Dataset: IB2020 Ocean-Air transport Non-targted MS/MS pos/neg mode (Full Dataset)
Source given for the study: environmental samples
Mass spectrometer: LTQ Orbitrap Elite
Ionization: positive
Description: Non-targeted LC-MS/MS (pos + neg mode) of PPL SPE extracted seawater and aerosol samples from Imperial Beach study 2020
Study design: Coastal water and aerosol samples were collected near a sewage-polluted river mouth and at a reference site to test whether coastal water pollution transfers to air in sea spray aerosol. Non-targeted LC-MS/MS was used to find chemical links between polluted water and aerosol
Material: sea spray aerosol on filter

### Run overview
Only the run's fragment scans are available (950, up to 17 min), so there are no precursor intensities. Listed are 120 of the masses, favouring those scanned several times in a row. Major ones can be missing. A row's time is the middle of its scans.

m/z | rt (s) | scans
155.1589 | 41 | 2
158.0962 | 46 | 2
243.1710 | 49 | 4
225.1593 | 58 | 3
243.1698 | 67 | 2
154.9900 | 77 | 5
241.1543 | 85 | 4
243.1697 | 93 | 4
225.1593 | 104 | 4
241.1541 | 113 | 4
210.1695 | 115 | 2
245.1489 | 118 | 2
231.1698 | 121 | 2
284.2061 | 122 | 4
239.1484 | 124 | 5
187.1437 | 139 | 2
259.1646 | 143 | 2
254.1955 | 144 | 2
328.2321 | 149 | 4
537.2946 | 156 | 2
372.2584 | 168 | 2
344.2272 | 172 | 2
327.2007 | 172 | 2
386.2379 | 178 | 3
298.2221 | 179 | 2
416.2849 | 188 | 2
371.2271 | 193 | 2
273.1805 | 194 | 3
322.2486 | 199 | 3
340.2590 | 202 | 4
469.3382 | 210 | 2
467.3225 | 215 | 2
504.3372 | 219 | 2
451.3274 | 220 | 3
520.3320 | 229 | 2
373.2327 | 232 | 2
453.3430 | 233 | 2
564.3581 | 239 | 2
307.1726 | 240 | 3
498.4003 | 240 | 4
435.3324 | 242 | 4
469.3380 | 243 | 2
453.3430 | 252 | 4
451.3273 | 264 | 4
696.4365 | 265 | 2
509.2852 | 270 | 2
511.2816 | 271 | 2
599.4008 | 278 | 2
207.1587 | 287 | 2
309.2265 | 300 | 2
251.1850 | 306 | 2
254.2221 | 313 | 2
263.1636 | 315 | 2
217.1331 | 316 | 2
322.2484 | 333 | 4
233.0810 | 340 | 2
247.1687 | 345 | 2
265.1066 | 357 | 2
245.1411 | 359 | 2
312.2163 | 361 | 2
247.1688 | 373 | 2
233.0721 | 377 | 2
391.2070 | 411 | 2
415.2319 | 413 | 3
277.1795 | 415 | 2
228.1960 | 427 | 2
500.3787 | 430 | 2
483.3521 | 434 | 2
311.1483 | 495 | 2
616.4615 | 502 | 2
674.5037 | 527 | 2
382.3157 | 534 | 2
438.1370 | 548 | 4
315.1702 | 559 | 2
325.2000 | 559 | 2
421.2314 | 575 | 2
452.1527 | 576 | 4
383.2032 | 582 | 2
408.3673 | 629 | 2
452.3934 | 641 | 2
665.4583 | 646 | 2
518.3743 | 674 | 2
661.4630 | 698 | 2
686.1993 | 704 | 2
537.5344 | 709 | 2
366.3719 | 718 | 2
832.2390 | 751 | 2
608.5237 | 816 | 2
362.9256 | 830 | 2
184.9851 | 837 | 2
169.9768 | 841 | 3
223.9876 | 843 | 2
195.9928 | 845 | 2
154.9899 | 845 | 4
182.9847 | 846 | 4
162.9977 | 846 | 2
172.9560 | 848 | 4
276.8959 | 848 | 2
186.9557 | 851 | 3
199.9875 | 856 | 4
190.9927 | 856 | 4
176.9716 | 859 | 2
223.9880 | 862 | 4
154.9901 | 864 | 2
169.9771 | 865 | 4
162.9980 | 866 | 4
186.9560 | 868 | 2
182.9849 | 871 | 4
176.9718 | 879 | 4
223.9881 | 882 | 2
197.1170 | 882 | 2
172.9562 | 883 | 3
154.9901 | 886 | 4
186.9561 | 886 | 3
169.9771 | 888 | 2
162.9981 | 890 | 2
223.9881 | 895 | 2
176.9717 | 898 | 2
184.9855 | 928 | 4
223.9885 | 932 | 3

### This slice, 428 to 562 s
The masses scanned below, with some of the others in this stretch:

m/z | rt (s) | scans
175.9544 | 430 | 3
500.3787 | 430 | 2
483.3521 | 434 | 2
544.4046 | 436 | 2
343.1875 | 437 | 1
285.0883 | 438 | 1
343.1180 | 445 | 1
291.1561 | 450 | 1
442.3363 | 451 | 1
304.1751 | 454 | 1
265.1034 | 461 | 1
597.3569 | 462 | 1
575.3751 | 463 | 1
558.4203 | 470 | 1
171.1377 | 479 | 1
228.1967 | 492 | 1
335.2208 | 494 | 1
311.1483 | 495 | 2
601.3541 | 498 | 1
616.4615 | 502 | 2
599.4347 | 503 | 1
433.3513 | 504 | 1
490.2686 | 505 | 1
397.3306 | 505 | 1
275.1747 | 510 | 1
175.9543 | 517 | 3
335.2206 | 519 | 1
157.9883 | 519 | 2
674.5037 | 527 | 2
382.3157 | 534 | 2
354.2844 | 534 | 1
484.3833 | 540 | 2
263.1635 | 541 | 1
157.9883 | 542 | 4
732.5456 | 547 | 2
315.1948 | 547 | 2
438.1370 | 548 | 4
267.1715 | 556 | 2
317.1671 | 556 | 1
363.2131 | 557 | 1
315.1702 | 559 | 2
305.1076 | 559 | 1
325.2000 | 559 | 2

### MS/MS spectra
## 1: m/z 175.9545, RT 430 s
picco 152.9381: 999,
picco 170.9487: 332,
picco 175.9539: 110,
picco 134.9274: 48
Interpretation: Likely inorganic or metal-containing ion.

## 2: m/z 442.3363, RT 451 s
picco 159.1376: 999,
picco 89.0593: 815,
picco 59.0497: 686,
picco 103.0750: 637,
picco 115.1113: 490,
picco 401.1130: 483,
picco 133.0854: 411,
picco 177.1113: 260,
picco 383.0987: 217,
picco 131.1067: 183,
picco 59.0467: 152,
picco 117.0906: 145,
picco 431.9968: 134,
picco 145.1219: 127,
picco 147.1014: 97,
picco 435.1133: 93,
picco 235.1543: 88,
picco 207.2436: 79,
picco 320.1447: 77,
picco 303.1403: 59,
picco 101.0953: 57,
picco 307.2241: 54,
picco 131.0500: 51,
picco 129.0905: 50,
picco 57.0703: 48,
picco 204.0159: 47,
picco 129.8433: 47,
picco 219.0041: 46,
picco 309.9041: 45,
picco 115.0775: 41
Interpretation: C21H48NO8+; most likely C21H44O8 as [M+NH4]+. No structure assigned. A better scan would help confirm this.
Peak assignments: 235.1543 = C11H23O5+; 177.1113 = C8H17O4+; 159.1376 = C9H19O2+; 147.1014 = C7H15O3+; 145.1219 = C8H17O2+; 133.0854 = C6H13O3+; 131.1067 = C7H15O2+; 129.0905 = C7H13O2+; 117.0906 = C6H13O2+; 115.1113 = C7H15O+; 103.0750 = C5H11O2+; 101.0953 = C6H13O+; 89.0593 = C4H9O2+; 59.0497 = C3H7O+; 57.0703 = C4H9+

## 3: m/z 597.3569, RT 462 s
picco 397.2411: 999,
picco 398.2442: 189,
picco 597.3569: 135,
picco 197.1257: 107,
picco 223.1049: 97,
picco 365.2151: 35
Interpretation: Tentative composition C26H50N6NaO8+.
Peak assignments: 597.3569 = precursor; 397.2411 = C17H34N4NaO5+; 223.1049 = C9H16N2NaO3+; 197.1257 = C8H18N2NaO2+
Possible structures for C26H50N6O8 [M+Na]+ (probability): COC(=O)NCCCCCCNC(=O)N(CCCCCCNC(=O)OC)C(=O)NCCCCCCNC(=O)OC (in silico), p=0.06; CC(=O)N(O)CCCCCNC(=O)CCC(=O)N(O)CCCCCCNC(=O)CCC(=O)N(O)CCCCCN, p=0.05; something else, p=0.89

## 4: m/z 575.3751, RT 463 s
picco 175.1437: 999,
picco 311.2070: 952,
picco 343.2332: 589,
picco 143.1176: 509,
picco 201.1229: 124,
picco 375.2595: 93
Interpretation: C26H51N6O8+; most likely C26H50N6O8 as [M+H]+. No structure assigned.
Peak assignments: 375.2595 = C17H35N4O5+; 343.2332 = C16H31N4O4+; 311.2070 = C15H27N4O3+; 201.1229 = C9H17N2O3+; 175.1437 = C8H19N2O2+; 143.1176 = C7H15N2O+
Possible structures for C26H50N6O8 [M+H]+ (probability): COC(=O)NCCCCCCNC(=O)N(CCCCCCNC(=O)OC)C(=O)NCCCCCCNC(=O)OC (in silico), p=0.12; something else, p=0.88

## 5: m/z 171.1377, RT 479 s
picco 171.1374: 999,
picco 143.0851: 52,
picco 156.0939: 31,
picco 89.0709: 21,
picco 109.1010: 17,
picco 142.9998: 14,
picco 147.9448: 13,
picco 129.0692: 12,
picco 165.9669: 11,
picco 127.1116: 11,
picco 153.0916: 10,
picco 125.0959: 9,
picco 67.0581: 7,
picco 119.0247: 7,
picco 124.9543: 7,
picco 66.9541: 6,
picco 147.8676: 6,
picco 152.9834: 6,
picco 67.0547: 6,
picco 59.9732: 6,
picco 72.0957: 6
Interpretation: Tentative composition C10H19O2+. Possibly formed in the source.

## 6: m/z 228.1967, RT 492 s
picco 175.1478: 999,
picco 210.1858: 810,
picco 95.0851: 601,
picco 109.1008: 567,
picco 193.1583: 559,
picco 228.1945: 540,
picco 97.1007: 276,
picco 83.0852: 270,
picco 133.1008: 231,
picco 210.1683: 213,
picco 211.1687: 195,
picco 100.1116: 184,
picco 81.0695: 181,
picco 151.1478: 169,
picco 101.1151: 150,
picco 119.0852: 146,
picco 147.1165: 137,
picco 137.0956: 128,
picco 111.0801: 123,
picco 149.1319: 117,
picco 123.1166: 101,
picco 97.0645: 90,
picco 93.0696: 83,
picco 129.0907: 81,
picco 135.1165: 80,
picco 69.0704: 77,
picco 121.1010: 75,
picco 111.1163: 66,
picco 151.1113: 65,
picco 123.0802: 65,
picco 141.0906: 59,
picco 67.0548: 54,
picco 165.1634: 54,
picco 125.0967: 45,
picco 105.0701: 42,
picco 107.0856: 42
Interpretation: Losses from the precursor: H2O to 210.1858, H2O + NH3 to 193.1583. Fragments with one fitting formula: 165.1634 C12H21+, 151.1478 C11H19+, 141.0906 C8H13O2+, 129.0907 C7H13O2+, 123.1166 C9H15+, 111.1163 C8H15+, 111.0801 C7H11O+, 109.1008 C8H13+, 100.1116 C6H14N+, 97.1007 C7H13+, 97.0645 C6H9O+, 95.0851 C7H11+, 83.0852 C6H11+, 81.0695 C6H9+. No confident formula. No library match.

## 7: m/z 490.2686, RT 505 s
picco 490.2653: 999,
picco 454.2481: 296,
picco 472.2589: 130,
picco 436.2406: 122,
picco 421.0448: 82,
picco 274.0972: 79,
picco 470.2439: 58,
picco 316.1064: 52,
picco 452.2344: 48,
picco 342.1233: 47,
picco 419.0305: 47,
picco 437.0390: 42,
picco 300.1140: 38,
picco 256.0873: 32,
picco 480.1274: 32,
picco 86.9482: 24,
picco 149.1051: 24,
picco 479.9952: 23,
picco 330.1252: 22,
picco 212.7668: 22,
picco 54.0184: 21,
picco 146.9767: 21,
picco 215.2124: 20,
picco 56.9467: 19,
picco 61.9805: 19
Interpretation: Losses from the precursor: H2O to 472.2589, 2 H2O to 454.2481. No confident formula. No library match.

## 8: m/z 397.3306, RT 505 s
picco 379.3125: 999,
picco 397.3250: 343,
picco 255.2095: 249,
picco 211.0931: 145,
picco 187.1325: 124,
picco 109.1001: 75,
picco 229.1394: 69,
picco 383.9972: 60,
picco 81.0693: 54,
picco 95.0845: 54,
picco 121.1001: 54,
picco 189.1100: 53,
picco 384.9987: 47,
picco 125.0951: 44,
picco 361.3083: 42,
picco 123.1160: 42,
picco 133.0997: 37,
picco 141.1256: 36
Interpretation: Tentative composition C24H45O4+. Much of the strong signal is not assigned to this ion.

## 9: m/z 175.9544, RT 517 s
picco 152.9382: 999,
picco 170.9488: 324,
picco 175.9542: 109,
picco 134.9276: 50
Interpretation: Likely inorganic or metal-containing ion.

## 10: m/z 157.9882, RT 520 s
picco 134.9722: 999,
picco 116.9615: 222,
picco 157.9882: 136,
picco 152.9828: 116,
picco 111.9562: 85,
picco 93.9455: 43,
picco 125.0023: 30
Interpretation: Likely inorganic or metal-containing ion.

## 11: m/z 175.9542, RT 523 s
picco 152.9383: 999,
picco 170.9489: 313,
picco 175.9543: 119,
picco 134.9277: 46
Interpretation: Likely inorganic or metal-containing ion.

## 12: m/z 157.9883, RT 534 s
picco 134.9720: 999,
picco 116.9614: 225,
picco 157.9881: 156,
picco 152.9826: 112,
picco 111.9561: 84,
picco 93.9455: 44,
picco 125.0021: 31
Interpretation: Likely inorganic or metal-containing ion.

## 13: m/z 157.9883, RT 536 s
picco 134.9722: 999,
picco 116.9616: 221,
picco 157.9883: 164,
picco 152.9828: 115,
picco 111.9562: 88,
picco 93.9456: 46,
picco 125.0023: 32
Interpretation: Likely inorganic or metal-containing ion.

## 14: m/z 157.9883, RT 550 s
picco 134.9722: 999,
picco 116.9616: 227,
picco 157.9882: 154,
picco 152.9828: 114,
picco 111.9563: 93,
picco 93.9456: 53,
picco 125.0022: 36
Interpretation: Likely inorganic or metal-containing ion.

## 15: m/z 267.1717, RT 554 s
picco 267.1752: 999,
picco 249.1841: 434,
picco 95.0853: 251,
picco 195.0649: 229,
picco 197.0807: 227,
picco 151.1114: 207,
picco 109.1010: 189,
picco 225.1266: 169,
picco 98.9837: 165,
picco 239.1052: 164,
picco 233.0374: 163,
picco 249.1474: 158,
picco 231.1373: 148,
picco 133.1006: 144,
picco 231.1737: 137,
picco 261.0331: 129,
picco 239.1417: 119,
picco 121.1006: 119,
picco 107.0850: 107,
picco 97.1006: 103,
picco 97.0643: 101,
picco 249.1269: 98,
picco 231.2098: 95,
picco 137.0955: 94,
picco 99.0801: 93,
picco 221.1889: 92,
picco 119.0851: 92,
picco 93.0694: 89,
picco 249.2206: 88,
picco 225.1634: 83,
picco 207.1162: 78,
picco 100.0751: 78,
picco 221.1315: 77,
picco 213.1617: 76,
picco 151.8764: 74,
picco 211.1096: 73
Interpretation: Losses from the precursor: C4H8 to 211.1096. Fragments with one fitting formula: 151.1114 C10H15O+, 137.0955 C9H13O+, 133.1006 C10H13+, 121.1006 C9H13+, 119.0851 C9H11+, 109.1010 C8H13+, 107.0850 C8H11+, 99.0801 C6H11O+, 97.1006 C7H13+, 97.0643 C6H9O+, 95.0853 C7H11+, 93.0694 C7H9+. No confident formula. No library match.

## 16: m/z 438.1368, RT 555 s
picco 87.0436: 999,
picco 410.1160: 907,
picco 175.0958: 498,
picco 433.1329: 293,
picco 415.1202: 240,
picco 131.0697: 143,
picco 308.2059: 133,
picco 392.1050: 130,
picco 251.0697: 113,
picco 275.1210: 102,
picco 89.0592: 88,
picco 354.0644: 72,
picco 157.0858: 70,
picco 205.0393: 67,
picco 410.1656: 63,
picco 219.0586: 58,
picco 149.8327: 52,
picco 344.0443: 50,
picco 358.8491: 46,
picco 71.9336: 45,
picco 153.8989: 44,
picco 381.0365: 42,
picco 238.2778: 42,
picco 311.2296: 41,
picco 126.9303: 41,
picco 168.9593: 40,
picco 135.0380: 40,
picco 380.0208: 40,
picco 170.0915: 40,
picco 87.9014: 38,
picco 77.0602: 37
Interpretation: Fragments with one fitting formula: 157.0858 C8H13O3+, 131.0697 C6H11O3+, 89.0592 C4H9O2+, 87.0436 C4H7O2+. Candidate ion formulas, none certain: C24H24NO5S+ 0.29. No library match.

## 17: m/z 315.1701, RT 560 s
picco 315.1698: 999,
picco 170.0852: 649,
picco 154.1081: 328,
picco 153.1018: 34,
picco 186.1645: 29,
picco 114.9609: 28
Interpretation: Fragments with one fitting formula: 154.1081 C6H12N5+, 153.1018 C8H13N2O+. No confident formula. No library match.

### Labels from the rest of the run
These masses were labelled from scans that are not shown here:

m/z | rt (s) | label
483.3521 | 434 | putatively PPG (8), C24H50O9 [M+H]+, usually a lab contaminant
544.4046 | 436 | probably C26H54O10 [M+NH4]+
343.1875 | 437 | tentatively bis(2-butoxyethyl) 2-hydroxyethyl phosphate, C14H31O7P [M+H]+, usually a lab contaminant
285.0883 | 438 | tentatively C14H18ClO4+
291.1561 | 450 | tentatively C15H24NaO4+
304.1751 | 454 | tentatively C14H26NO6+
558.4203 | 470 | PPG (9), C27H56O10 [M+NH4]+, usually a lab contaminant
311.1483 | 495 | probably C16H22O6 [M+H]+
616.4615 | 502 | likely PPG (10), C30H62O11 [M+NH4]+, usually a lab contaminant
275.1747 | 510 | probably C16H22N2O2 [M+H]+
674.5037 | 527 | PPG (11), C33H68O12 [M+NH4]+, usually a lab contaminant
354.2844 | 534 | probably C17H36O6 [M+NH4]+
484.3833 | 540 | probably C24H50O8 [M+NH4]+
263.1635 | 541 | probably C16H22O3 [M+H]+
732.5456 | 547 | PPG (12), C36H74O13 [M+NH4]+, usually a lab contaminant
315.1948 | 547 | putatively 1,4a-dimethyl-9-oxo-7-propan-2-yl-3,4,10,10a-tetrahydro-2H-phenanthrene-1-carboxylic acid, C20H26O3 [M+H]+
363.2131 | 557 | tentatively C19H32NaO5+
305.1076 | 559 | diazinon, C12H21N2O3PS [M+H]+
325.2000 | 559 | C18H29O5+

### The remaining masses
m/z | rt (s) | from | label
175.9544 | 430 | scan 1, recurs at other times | probably an inorganic or metal-containing ion (perhaps background, or a peak's tail)
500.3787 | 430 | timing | probably [M+NH4]+ of the molecule that gives 483.3521 (putatively PPG (8)), usually a lab contaminant
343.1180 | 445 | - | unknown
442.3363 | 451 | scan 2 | probably C21H44O8 [M+NH4]+
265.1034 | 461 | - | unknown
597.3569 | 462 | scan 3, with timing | probably [M+Na]+ of the molecule that gives 575.3751 (C26H50N6O8)
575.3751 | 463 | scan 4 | probably C26H50N6O8 [M+H]+
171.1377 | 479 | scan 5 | tentatively C10H19O2+
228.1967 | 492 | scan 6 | unknown
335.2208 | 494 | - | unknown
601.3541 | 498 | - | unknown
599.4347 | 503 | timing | probably [M+H]+ of the molecule that gives 616.4615 (likely PPG (10)), usually a lab contaminant
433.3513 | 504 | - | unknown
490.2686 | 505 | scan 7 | unknown
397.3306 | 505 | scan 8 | tentatively C24H45O4+ (the spectrum may be mixed)
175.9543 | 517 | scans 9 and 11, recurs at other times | probably an inorganic or metal-containing ion (perhaps background, or a peak's tail)
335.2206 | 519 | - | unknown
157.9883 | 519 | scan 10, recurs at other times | probably an inorganic or metal-containing ion (perhaps background, or a peak's tail)
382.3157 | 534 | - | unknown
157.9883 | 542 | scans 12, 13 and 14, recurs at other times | probably an inorganic or metal-containing ion (perhaps background, or a peak's tail)
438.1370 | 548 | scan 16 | unknown
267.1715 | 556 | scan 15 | unknown
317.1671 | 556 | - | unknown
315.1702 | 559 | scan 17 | unknown

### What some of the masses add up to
- At 434 s, 2 masses probably come from one molecule, putatively PPG (8) (C24H50O9), usually a lab contaminant: 483.3521 [M+H]+ and 500.3787 [M+NH4]+.
- At 463 s, 2 masses probably come from one molecule, C26H50N6O8: 575.3751 [M+H]+ and 597.3569 [M+Na]+.
- At 502 s, 2 masses probably come from one molecule, likely PPG (10) (C30H62O11), usually a lab contaminant: 616.4615 [M+NH4]+ and 599.4347 [M+H]+.